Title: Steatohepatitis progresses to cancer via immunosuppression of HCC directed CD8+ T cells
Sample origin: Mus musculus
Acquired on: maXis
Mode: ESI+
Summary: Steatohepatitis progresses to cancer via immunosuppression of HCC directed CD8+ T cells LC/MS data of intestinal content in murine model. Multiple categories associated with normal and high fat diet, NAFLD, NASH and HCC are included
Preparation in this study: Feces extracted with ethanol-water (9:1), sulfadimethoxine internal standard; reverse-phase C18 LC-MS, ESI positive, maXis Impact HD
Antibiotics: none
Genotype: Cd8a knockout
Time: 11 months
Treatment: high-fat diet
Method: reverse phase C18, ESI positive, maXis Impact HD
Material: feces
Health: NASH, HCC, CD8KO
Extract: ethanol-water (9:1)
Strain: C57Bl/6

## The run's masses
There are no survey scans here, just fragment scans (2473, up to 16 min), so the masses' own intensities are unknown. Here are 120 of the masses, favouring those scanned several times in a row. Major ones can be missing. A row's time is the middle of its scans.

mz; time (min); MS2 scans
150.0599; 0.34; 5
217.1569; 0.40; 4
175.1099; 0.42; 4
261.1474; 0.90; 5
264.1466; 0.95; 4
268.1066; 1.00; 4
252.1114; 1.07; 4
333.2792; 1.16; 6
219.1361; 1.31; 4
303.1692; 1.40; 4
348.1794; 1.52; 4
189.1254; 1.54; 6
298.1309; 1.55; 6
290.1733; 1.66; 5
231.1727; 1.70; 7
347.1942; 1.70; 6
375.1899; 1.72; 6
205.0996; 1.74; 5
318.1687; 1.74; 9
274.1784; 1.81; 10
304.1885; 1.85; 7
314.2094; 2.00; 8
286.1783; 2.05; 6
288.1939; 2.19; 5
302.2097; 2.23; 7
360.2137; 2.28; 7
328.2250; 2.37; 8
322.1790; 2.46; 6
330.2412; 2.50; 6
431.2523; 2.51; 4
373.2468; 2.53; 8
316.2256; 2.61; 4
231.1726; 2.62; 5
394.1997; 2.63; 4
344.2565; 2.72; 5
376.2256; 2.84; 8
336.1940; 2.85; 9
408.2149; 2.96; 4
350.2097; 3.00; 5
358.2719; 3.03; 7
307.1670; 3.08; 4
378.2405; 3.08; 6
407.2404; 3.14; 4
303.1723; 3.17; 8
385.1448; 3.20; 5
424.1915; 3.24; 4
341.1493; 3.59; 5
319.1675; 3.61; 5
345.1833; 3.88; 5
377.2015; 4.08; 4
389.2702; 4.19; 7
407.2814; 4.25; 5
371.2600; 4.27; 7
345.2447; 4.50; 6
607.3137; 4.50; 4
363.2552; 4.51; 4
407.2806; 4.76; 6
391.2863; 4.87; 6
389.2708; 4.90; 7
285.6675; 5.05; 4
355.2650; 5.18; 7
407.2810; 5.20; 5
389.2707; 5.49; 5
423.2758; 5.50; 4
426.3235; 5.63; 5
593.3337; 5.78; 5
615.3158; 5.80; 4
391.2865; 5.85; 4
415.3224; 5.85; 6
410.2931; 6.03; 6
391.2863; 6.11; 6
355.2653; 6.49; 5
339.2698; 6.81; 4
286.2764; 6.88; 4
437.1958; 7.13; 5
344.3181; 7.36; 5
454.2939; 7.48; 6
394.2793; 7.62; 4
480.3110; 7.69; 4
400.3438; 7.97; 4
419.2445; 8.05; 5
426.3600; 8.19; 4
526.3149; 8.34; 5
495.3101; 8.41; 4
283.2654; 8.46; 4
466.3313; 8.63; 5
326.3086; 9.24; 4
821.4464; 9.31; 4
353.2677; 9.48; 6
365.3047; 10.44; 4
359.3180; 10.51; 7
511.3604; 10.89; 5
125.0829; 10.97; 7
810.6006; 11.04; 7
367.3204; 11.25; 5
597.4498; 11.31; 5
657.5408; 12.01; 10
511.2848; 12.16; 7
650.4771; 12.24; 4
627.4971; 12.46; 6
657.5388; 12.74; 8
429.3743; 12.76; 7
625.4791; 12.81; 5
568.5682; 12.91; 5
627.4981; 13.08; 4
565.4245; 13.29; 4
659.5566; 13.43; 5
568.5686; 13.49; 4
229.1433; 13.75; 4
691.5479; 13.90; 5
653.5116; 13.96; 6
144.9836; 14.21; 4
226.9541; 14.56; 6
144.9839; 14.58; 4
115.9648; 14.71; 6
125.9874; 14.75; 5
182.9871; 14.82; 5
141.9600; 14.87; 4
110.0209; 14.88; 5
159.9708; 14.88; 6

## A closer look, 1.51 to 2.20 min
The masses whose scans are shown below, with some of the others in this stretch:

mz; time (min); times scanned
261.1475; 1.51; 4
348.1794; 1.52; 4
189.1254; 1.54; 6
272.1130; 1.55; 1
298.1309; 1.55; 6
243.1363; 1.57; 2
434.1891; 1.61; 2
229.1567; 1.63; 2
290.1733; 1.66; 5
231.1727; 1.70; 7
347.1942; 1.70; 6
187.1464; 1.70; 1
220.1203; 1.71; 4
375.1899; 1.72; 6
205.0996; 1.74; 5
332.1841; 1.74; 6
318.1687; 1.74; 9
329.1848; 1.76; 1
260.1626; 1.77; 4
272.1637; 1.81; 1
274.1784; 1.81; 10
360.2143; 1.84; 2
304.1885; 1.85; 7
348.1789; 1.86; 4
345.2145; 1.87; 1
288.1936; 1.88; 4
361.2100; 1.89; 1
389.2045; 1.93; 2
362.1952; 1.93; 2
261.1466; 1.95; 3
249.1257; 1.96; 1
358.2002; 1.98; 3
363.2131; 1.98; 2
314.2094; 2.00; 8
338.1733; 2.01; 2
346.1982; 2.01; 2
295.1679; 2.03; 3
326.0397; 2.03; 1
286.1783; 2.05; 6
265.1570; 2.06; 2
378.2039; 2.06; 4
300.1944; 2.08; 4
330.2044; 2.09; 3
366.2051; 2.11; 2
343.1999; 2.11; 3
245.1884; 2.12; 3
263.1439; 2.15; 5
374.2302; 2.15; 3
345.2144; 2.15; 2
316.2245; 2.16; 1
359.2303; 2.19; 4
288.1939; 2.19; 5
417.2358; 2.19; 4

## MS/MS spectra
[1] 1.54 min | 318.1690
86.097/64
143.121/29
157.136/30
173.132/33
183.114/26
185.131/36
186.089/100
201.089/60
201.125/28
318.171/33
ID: Likely formula C13H23N3O6 ([M+H]+, ion C13H24N3O6+). A better scan would help confirm this.
Peaks:
86.097 C5H12N+
183.114 C9H15N2O2+
201.089 C8H13N2O4+
201.125 C9H17N2O3+

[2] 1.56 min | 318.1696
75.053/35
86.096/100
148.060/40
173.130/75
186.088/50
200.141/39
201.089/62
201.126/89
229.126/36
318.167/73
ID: Ion formula probably C18H24NO4+.
Peaks:
86.096 C5H12N+
148.060 C5H10NO4+
200.141 C14H18N+
201.089 C13H13O2+
201.126 C14H17O+
318.167 C18H24NO4+ (precursor)

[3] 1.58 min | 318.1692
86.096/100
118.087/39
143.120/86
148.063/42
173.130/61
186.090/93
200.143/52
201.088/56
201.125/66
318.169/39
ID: Likely formula C13H23N3O6 ([M+H]+, ion C13H24N3O6+). A better scan would help confirm this.
Peaks:
86.096 C5H12N+
118.087 C5H12NO2+
173.130 C8H17N2O2+
186.090 C12H12NO+
201.088 C8H13N2O4+
318.169 C13H24N3O6+ (precursor)

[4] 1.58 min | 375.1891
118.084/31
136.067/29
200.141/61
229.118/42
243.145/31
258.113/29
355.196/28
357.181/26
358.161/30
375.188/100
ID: Ion formula probably C15H27N4O7+. A better scan would help confirm this.
Peaks:
229.118 C10H17N2O4+
243.145 C10H19N4O3+
358.161 C15H24N3O7+ (loss of NH3)
375.188 C15H27N4O7+ (precursor)
Possible structures for C15H26N4O7 [M+H]+ (probability):
22% Gln-Glu-Val, CC(C)C(NC(=O)C(CCC(=O)O)NC(=O)C(N)CCC(N)=O)C(=O)O
6% Glu-Gln-Val, CC(C)C(NC(=O)C(CCC(N)=O)NC(=O)C(N)CCC(=O)O)C(=O)O
72% other

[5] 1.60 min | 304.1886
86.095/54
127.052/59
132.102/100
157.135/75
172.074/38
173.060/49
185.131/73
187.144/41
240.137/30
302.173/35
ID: The ion is C13H26N3O5+. A better scan would help confirm this.

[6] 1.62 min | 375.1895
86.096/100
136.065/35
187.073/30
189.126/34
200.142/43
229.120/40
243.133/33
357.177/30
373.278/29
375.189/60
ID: Ion formula probably C15H27N4O7+. The call may need more than this one scan.
Peaks:
86.096 C5H12N+
189.126 C13H17O+
200.142 C14H18N+
229.120 C10H17N2O4+
243.133 C11H19N2O4+
357.177 C15H25N4O6+ (loss of H2O)
375.189 C15H27N4O7+ (precursor)

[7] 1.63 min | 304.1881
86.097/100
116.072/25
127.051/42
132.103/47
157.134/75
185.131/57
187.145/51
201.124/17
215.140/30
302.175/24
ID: Likely formula C13H25N3O5 ([M+H]+, ion C13H26N3O5+).
Peaks:
86.097 C5H12N+
116.072 C5H10NO2+
127.051 C5H7N2O2+
132.103 C6H14NO2+
157.134 C8H17N2O+
187.145 C9H19N2O2+
201.124 C9H17N2O3+
215.140 C10H19N2O3+ (loss of C3H7NO2)

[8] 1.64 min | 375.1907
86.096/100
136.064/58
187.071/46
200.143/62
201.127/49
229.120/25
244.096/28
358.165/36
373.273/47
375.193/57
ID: Formula only (level 4): C20H26N2O5, [M+H]+.
Peaks:
86.096 C5H12N+
187.071 C7H11N2O4+
200.143 C14H18N+
201.127 C14H17O+
229.120 C10H17N2O4+
244.096 C14H14NO3+
358.165 C20H24NO5+ (loss of NH3)
375.193 C20H27N2O5+ (precursor)

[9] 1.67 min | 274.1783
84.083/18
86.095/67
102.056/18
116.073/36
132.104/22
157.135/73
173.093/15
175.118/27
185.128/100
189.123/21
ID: Likely formula C12H23N3O4 ([M+H]+, ion C12H24N3O4+). A better scan would help confirm this.
Peaks:
86.095 C5H12N+
102.056 C4H8NO2+
157.135 C8H17N2O+
173.093 C7H13N2O3+
185.128 C9H17N2O2+ (loss of C3H7NO2)
189.123 C8H17N2O3+ (loss of C4H7NO)

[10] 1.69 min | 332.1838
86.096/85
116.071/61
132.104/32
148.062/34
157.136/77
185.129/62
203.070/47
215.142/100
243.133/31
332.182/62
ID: Likely formula C14H25N3O6 ([M+H]+, ion C14H26N3O6+). A better scan would help confirm this.
Peaks:
86.096 C5H12N+
116.071 C5H10NO2+
148.062 C5H10NO4+
185.129 C9H17N2O2+
203.070 C12H11O3+
243.133 C11H19N2O4+ (loss of C3H7NO2)
332.182 C14H26N3O6+ (precursor)

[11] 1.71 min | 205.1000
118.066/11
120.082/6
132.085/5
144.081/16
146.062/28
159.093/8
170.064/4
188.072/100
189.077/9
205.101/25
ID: Formula candidates: C8H17N2O2S+ 0.18. Losses from the precursor: NH3 to 188.072. By mass alone: 144.081 C10H10N+, 118.066 C8H8N+.

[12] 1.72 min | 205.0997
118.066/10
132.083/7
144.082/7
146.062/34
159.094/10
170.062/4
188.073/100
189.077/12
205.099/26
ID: Formula candidates: C8H17N2O2S+ 0.32. Losses from the precursor: NH3 to 188.073, CH2O2 to 159.094.

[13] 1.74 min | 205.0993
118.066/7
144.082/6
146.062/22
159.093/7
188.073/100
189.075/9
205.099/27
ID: The ion is C11H13N2O2+. A better scan would help confirm this.

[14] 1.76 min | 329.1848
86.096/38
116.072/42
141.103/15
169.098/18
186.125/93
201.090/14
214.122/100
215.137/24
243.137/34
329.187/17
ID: Likely formula C14H24N4O5 ([M+H]+, ion C14H25N4O5+).
Peaks:
86.096 C5H12N+
116.072 C5H10NO2+
141.103 C7H13N2O+
169.098 C8H13N2O2+
215.137 C10H19N2O3+
Possible structures for C14H24N4O5 [M+H]+ (probability):
19% Asn-Val-Pro, CC(C)C(NC(=O)C(N)CC(N)=O)C(=O)N1CCCC1C(=O)O
81% other

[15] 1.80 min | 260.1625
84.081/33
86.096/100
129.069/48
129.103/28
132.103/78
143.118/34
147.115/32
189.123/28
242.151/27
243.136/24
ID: Likely formula C11H21N3O4 ([M+H]+, ion C11H22N3O4+).
Peaks:
84.081 C5H10N+
86.096 C5H12N+
129.069 C10H9+
129.103 C6H13N2O+
132.103 C6H14NO2+
143.118 C7H15N2O+
189.123 C8H17N2O3+ (loss of C3H5NO)
242.151 C11H20N3O3+ (loss of H2O)
243.136 C11H19N2O4+ (loss of NH3)
Possible structures for C11H21N3O4 [M+H]+ (probability):
11% Ala-Gly-Ile, CCC(C)C(NC(=O)CNC(=O)C(C)N)C(=O)O
3% Ala-Gly-Leu, CC(C)CC(NC(=O)CNC(=O)C(C)N)C(=O)O
86% other

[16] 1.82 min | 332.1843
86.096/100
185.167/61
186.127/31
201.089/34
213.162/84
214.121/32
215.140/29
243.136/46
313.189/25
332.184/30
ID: Likely formula C14H25N3O6 ([M+H]+, ion C14H26N3O6+).
Peaks:
86.096 C5H12N+
186.127 C13H16N+
215.140 C10H19N2O3+
332.184 C14H26N3O6+ (precursor)

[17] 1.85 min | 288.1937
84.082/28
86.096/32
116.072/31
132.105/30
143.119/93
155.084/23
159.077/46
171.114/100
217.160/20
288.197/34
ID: Likely formula C13H25N3O4 ([M+H]+, ion C13H26N3O4+).
Peaks:
84.082 C5H10N+
86.096 C5H12N+
116.072 C5H10NO2+
143.119 C7H15N2O+
159.077 C6H11N2O3+
171.114 C8H15N2O2+
Possible structures for C13H25N3O4 [M+H]+ (probability):
6% Gly-Leu-Val, CC(C)CC(NC(=O)CN)C(=O)NC(C(=O)O)C(C)C
4% Gly-Ile-Val, CCC(C)C(NC(=O)CN)C(=O)NC(C(=O)O)C(C)C
90% other

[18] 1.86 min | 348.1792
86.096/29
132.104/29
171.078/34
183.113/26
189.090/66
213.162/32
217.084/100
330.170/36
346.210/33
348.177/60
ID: Likely formula C14H25N3O7 ([M+H]+, ion C14H26N3O7+).
Peaks:
86.096 C5H12N+
171.078 C7H11N2O3+
183.113 C9H15N2O2+
348.177 C14H26N3O7+ (precursor)

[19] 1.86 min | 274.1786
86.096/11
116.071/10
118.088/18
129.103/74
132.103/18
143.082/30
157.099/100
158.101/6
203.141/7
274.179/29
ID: Likely formula C12H23N3O4 ([M+H]+, ion C12H24N3O4+).
Peaks:
86.096 C5H12N+
116.071 C5H10NO2+
118.088 C5H12NO2+
129.103 C6H13N2O+
132.103 C6H14NO2+
143.082 C6H11N2O2+
157.099 C7H13N2O2+
203.141 C9H19N2O3+ (loss of C3H5NO)

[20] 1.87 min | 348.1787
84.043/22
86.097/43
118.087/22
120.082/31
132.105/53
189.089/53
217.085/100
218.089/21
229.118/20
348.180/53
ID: Likely formula C14H25N3O7 ([M+H]+, ion C14H26N3O7+).
Peaks:
84.043 C4H6NO+
86.097 C5H12N+
118.087 C5H12NO2+
120.082 C8H10N+
217.085 C13H13O3+
229.118 C10H17N2O4+
348.180 C14H26N3O7+ (precursor)

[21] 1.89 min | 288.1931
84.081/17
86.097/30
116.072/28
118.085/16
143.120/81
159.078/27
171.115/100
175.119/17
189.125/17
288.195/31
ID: Likely formula C13H25N3O4 ([M+H]+, ion C13H26N3O4+).
Peaks:
84.081 C5H10N+
86.097 C5H12N+
116.072 C5H10NO2+
118.085 C5H12NO2+
159.078 C6H11N2O3+
171.115 C8H15N2O2+
189.125 C8H17N2O3+ (loss of C5H9NO)
Possible structures for C13H25N3O4 [M+H]+ (probability):
6% Gly-Leu-Val, CC(C)CC(NC(=O)CN)C(=O)NC(C(=O)O)C(C)C
4% Gly-Ile-Val, CCC(C)C(NC(=O)CN)C(=O)NC(C(=O)O)C(C)C
90% other

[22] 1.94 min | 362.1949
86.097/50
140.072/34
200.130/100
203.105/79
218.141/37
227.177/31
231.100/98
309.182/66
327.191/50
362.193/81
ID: Likely formula C15H27N3O7 ([M+H]+, ion C15H28N3O7+).
Peaks:
86.097 C5H12N+
140.072 C7H10NO2+
200.130 C10H18NO3+
203.105 C13H15O2+
227.177 C12H23N2O2+
362.193 C15H28N3O7+ (precursor)

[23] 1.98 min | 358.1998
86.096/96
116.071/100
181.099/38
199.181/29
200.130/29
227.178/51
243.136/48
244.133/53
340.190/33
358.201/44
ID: Likely formula C16H27N3O6 ([M+H]+, ion C16H28N3O6+).
Peaks:
86.096 C5H12N+
116.071 C5H10NO2+
181.099 C9H13N2O2+
199.181 C11H23N2O+
244.133 C15H18NO2+
340.190 C16H26N3O5+ (loss of H2O)
358.201 C16H28N3O6+ (precursor)

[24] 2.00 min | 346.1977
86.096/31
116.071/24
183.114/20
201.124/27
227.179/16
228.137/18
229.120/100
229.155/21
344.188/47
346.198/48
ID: Likely formula C15H27N3O6 ([M+H]+, ion C15H28N3O6+).
Peaks:
86.096 C5H12N+
116.071 C5H10NO2+
183.114 C9H15N2O2+
201.124 C9H17N2O3+
229.120 C10H17N2O4+
229.155 C11H21N2O3+
346.198 C15H28N3O6+ (precursor)

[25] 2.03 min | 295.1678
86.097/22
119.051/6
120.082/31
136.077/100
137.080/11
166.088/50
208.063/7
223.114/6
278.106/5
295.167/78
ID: Likely formula C15H22N2O4 ([M+H]+, ion C15H23N2O4+).
Peaks:
86.097 C5H12N+
120.082 C8H10N+
136.077 C8H10NO+
295.167 C15H23N2O4+ (precursor)
Possible structures for C15H22N2O4 [M+H]+ (probability):
14% H-Tyr-Ile-OH, CCC(C)C(NC(=O)C(N)Cc1ccc(O)cc1)C(=O)O
13% H-Tyr-Leu-OH, CC(C)CC(NC(=O)C(N)Cc1ccc(O)cc1)C(=O)O
73% other

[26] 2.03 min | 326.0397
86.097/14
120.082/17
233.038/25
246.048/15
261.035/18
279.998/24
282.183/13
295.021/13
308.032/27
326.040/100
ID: Ion formula probably C11H12N5O3S2+.

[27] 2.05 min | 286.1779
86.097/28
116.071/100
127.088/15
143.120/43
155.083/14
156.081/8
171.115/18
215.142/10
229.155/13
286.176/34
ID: Likely formula C13H23N3O4 ([M+H]+, ion C13H24N3O4+).
Peaks:
86.097 C5H12N+
116.071 C5H10NO2+
127.088 C6H11N2O+
156.081 C11H10N+
229.155 C11H21N2O3+ (loss of C2H3NO)
286.176 C13H24N3O4+ (precursor)
Possible structures for C13H23N3O4 [M+H]+ (probability):
15% Gly-Leu-Pro, CC(C)CC(NC(=O)CN)C(=O)N1CCCC1C(=O)O
5% Gly-Ile-Pro, CCC(C)C(NC(=O)CN)C(=O)N1CCCC1C(=O)O
80% other

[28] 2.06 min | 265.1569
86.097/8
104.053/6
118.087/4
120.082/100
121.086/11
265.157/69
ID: C14H20N2O3, seen as [M+H]+. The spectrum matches Phenylalanylvaline, CC(C)C(NC(=O)C(N)Cc1ccccc1)C(=O)O (MSI level 2).
Peaks:
86.097 C5H12N+
118.087 C5H12NO2+ (piece *NC(C(=O)O)C(C)C)
120.082 C8H10N+ phenylalanine immonium
265.157 C14H21N2O3+ (precursor)

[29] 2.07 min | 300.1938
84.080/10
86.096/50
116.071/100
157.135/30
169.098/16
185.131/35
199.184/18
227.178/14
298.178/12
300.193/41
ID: Likely formula C14H25N3O4 ([M+H]+, ion C14H26N3O4+).
Peaks:
84.080 C5H10N+
86.096 C5H12N+
116.071 C5H10NO2+
157.135 C8H17N2O+
169.098 C8H13N2O2+
300.193 C14H26N3O4+ (precursor)

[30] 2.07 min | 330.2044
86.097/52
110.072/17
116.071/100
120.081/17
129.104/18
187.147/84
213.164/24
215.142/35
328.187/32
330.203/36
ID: Likely formula C15H27N3O5 ([M+H]+, ion C15H28N3O5+). A better scan would help confirm this.
Peaks:
86.097 C5H12N+
110.072 C5H8N3+
116.071 C5H10NO2+
120.081 C8H10N+
187.147 C14H19+
330.203 C15H28N3O5+ (precursor)
Possible structures for C15H27N3O5 [M+H]+ (probability):
12% Thr-Leu-Pro, CC(C)CC(NC(=O)C(N)C(C)O)C(=O)N1CCCC1C(=O)O
11% Thr-Ile-Pro, CCC(C)C(NC(=O)C(N)C(C)O)C(=O)N1CCCC1C(=O)O
7% Leu-Thr-Pro, CC(C)CC(N)C(=O)NC(C(=O)N1CCCC1C(=O)O)C(C)O
6% Ile-Thr-Pro, CCC(C)C(N)C(=O)NC(C(=O)N1CCCC1C(=O)O)C(C)O
64% other

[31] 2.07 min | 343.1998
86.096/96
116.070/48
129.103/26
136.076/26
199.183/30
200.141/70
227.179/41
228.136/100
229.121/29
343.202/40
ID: Ion formula probably C15H27N4O5+. The call may need more than this one scan.
Peaks:
86.096 C5H12N+
116.070 C5H10NO2+
129.103 C6H13N2O+
136.076 C8H10NO+

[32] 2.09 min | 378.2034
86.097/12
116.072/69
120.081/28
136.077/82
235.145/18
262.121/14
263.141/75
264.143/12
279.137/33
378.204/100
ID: Tentatively Val-Tyr-Pro, CC(C)C(N)C(=O)NC(Cc1ccc(O)cc1)C(=O)N1CCCC1C(=O)O or a related isomer (C19H27N3O5, [M+H]+).
Peaks:
86.097 C5H12N+
116.072 C5H10NO2+
120.081 C8H10N+
136.077 C8H10NO+
235.145 C13H19N2O2+
263.141 C14H19N2O3+
378.204 C19H28N3O5+ (precursor)
Possible structures for C19H27N3O5 [M+H]+ (probability):
13% Val-Tyr-Pro, CC(C)C(N)C(=O)NC(Cc1ccc(O)cc1)C(=O)N1CCCC1C(=O)O
4% Tyr-Val-Pro, CC(C)C(NC(=O)C(N)Cc1ccc(O)cc1)C(=O)N1CCCC1C(=O)O
83% other

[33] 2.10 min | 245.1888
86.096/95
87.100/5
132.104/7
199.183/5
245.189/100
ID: Likely formula C12H24N2O3 ([M+H]+, ion C12H25N2O3+).
Peaks:
86.096 C5H12N+
245.189 C12H25N2O3+ (precursor)
Possible structures for C12H24N2O3 [M+H]+ (probability):
6% Isoleucylisoleucine, CCC(C)C(N)C(=O)NC(C(=O)O)C(C)CC
5% Leucylleucine, CC(C)CC(N)C(=O)NC(CC(C)C)C(=O)O
5% H-Leu-Ile-OH, CCC(C)C(NC(=O)C(N)CC(C)C)C(=O)O
4% H-Ile-Leu-OH, CCC(C)C(N)C(=O)NC(CC(C)C)C(=O)O
80% other

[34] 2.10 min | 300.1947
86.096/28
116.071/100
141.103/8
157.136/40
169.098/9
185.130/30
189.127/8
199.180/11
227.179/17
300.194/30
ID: Likely formula C14H25N3O4 ([M+H]+, ion C14H26N3O4+). A better scan would help confirm this.
Peaks:
86.096 C5H12N+
116.071 C5H10NO2+
141.103 C7H13N2O+
169.098 C8H13N2O2+
185.130 C9H17N2O2+
189.127 C13H17O+
199.180 C11H23N2O+
300.194 C14H26N3O4+ (precursor)
Possible structures for C14H25N3O4 [M+H]+ (probability):
15% Leu-Ala-Pro, CC(C)CC(N)C(=O)NC(C)C(=O)N1CCCC1C(=O)O
10% Ala-Ile-Pro, CCC(C)C(NC(=O)C(C)N)C(=O)N1CCCC1C(=O)O
9% Ala-Leu-Pro, CC(C)CC(NC(=O)C(C)N)C(=O)N1CCCC1C(=O)O
7% Ile-Ala-Pro, CCC(C)C(N)C(=O)NC(C)C(=O)N1CCCC1C(=O)O
59% other

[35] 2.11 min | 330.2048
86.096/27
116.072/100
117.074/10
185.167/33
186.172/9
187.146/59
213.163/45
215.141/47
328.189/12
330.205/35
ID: Likely formula C15H27N3O5 ([M+H]+, ion C15H28N3O5+). A better scan would help confirm this.
Peaks:
86.096 C5H12N+
116.072 C5H10NO2+
187.146 C14H19+
215.141 C10H19N2O3+
330.205 C15H28N3O5+ (precursor)
Possible structures for C15H27N3O5 [M+H]+ (probability):
12% Thr-Leu-Pro, CC(C)CC(NC(=O)C(N)C(C)O)C(=O)N1CCCC1C(=O)O
11% Thr-Ile-Pro, CCC(C)C(NC(=O)C(N)C(C)O)C(=O)N1CCCC1C(=O)O
7% Leu-Thr-Pro, CC(C)CC(N)C(=O)NC(C(=O)N1CCCC1C(=O)O)C(C)O
6% Ile-Thr-Pro, CCC(C)C(N)C(=O)NC(C(=O)N1CCCC1C(=O)O)C(C)O
64% other

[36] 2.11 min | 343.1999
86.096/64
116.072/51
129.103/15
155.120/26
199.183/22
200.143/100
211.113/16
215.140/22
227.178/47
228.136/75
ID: Formula candidates: C20H27N2O3+ 0.14. By mass alone: 116.072 C5H10NO2+, 86.096 C5H12N+.

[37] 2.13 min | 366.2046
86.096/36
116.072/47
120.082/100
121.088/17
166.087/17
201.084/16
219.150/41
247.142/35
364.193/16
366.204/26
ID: Ion formula probably C18H28N3O5+.
Peaks:
86.096 C5H12N+
116.072 C5H10NO2+
120.082 C8H10N+
166.087 C9H12NO2+
219.150 C13H19N2O+
366.204 C18H28N3O5+ (precursor)
Possible structures for C18H27N3O5 [M+H]+ (probability):
14% Leu-Ser-Phe, CC(C)CC(N)C(=O)NC(CO)C(=O)NC(Cc1ccccc1)C(=O)O
7% Ser-Leu-Phe, CC(C)CC(NC(=O)C(N)CO)C(=O)NC(Cc1ccccc1)C(=O)O
7% Leu-Phe-Ser, CC(C)CC(N)C(=O)NC(Cc1ccccc1)C(=O)NC(CO)C(=O)O
5% Phe-Leu-Ser, CC(C)CC(NC(=O)C(N)Cc1ccccc1)C(=O)NC(CO)C(=O)O
4% Phe-Ile-Ser, CCC(C)C(NC(=O)C(N)Cc1ccccc1)C(=O)NC(CO)C(=O)O
63% other

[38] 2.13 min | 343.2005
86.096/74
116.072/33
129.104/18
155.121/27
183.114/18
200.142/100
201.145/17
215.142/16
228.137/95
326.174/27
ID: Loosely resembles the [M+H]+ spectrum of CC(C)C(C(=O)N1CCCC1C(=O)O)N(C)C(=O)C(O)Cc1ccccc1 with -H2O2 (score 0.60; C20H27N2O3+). Formula candidates: C20H27N2O3+ 0.86. Top candidate: [M+H]+ of C20H26N2O3. If C20H27N2O3+: assigned ions: 326.174 C20H24NO3+, 228.137 C15H18NO+, 215.142 C15H19O+, 200.142 C14H18N+, 183.114 C9H15N2O2+, 116.072 C5H10NO2+, 86.096 C5H12N+. Losses from the precursor: NH3 to 326.174.

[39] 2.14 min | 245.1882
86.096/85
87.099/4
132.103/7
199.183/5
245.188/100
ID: Ion formula probably C12H25N2O3+. Possibly formed in the source.
Peaks:
86.096 C5H12N+
132.103 C6H14NO2+
199.183 C11H23N2O+ (loss of CH2O2)
245.188 C12H25N2O3+ (precursor)

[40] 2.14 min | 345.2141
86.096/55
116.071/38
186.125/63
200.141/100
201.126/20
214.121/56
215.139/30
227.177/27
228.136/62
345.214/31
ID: Likely formula C15H28N4O5 ([M+H]+, ion C15H29N4O5+).
Peaks:
86.096 C5H12N+
116.071 C5H10NO2+
215.139 C10H19N2O3+
227.177 C12H23N2O2+
345.214 C15H29N4O5+ (precursor)
Possible structures for C15H28N4O5 [M+H]+ (probability):
7% Asn-Val-Ile, CCC(C)C(NC(=O)C(NC(=O)C(N)CC(N)=O)C(C)C)C(=O)O
5% Asn-Val-Leu, CC(C)CC(NC(=O)C(NC(=O)C(N)CC(N)=O)C(C)C)C(=O)O
3% Asn-Ile-Val, CCC(C)C(NC(=O)C(N)CC(N)=O)C(=O)NC(C(=O)O)C(C)C
85% other

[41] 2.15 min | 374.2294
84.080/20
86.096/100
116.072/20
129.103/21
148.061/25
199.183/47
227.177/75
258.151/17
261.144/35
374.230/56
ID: Likely formula C17H31N3O6 ([M+H]+, ion C17H32N3O6+).
Peaks:
84.080 C5H10N+
86.096 C5H12N+
116.072 C5H10NO2+
129.103 C6H13N2O+
148.061 C5H10NO4+
199.183 C11H23N2O+
227.177 C12H23N2O2+
258.151 C16H20NO2+
261.144 C11H21N2O5+
374.230 C17H32N3O6+ (precursor)
Possible structures for C17H31N3O6 [M+H]+ (probability):
9% Leu-Leu-Glu, CC(C)CC(N)C(=O)NC(CC(C)C)C(=O)NC(CCC(=O)O)C(=O)O
5% Ile-Ile-Glu, CCC(C)C(N)C(=O)NC(C(=O)NC(CCC(=O)O)C(=O)O)C(C)CC
4% Leu-Ile-Glu, CCC(C)C(NC(=O)C(N)CC(C)C)C(=O)NC(CCC(=O)O)C(=O)O
4% Ile-Leu-Glu, CCC(C)C(N)C(=O)NC(CC(C)C)C(=O)NC(CCC(=O)O)C(=O)O
78% other

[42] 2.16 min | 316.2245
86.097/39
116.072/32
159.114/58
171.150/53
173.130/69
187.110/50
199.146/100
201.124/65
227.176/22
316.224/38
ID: Likely formula C15H29N3O4 ([M+H]+, ion C15H30N3O4+).
Peaks:
86.097 C5H12N+
116.072 C5H10NO2+
159.114 C7H15N2O2+
171.150 C9H19N2O+
173.130 C8H17N2O2+
187.110 C13H15O+
201.124 C9H17N2O3+
227.176 C12H23N2O2+ (loss of C3H7NO2)
316.224 C15H30N3O4+ (precursor)

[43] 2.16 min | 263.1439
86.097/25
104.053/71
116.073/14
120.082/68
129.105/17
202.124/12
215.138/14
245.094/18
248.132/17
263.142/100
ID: Tentatively Leu-met, CSCCC(NC(=O)C(N)CC(C)C)C(=O)O or a related isomer (C11H22N2O3S, [M+H]+). Likely class: Carboxylic acids and derivatives. A better scan would help confirm this.
Peaks:
86.097 C5H12N+
104.053 C4H10NS+
120.082 C8H10N+
215.138 C10H19N2O3+ (loss of CH4S)
263.142 C11H23N2O3S+ (precursor)
Possible structures for C11H22N2O3S [M+H]+ (probability):
14% Leu-met, CSCCC(NC(=O)C(N)CC(C)C)C(=O)O
4% H-Ile-Met-OH, CCC(C)C(N)C(=O)NC(CCSC)C(=O)O
3% CCCCC(N)C(=O)NC(CCSC)C(=O)O
79% other

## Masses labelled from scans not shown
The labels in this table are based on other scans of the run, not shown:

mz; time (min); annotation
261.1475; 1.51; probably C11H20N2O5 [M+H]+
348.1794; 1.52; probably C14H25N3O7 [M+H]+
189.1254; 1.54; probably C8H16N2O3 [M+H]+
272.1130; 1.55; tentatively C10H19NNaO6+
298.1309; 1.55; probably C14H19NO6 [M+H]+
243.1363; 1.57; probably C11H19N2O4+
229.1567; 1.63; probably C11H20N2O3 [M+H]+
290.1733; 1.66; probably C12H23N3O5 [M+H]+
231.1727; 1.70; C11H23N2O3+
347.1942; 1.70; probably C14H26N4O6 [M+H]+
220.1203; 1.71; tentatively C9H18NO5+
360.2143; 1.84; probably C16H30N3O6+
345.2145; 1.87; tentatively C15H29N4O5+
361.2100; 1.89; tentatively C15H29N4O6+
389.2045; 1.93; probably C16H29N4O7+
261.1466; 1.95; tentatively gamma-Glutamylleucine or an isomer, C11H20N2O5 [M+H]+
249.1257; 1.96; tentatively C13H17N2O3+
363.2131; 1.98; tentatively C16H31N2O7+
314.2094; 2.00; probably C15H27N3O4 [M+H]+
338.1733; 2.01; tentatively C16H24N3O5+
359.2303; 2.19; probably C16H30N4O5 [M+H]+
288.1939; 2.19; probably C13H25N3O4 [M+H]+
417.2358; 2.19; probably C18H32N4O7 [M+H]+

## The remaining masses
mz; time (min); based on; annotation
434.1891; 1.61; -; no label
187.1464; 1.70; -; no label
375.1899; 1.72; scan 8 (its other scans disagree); probably C20H26N2O5 [M+H]+
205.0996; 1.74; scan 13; probably C11H13N2O2+
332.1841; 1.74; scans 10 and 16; probably C14H25N3O6 [M+H]+
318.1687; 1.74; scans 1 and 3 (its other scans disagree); probably C13H23N3O6 [M+H]+
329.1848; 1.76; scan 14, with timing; probably [M+H-H2O]+ of the molecule that gives 347.1942 (C14H26N4O6)
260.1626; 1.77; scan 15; probably C11H21N3O4 [M+H]+
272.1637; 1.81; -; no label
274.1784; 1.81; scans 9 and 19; probably C12H23N3O4 [M+H]+
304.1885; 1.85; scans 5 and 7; probably C13H25N3O5 [M+H]+
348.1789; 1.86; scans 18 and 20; probably C14H25N3O7 [M+H]+
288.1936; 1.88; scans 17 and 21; probably C13H25N3O4 [M+H]+
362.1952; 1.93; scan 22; probably C15H27N3O7 [M+H]+
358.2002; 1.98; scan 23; probably C16H27N3O6 [M+H]+
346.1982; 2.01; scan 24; probably C15H27N3O6 [M+H]+
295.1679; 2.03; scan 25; probably C15H22N2O4 [M+H]+
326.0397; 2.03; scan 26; tentatively C11H12N5O3S2+
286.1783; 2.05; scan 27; probably C13H23N3O4 [M+H]+
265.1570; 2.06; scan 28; putatively Phenylalanylvaline, C14H20N2O3 [M+H]+
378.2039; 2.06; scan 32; tentatively Val-Tyr-Pro or an isomer, C19H27N3O5 [M+H]+
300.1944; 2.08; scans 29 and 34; probably C14H25N3O4 [M+H]+
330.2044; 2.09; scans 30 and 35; probably C15H27N3O5 [M+H]+
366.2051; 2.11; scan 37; tentatively C18H28N3O5+
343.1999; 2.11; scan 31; tentatively C15H27N4O5+
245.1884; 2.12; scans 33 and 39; probably C12H24N2O3 [M+H]+
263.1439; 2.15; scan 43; tentatively Leu-met or an isomer, C11H22N2O3S [M+H]+
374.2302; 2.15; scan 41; probably C17H31N3O6 [M+H]+
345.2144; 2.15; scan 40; probably C15H28N4O5 [M+H]+
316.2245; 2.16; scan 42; probably C15H29N3O4 [M+H]+

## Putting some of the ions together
- At 1.70 min, 2 masses probably come from one molecule, C14H26N4O6: 347.1942 [M+H]+ and 329.1848 [M+H-H2O]+.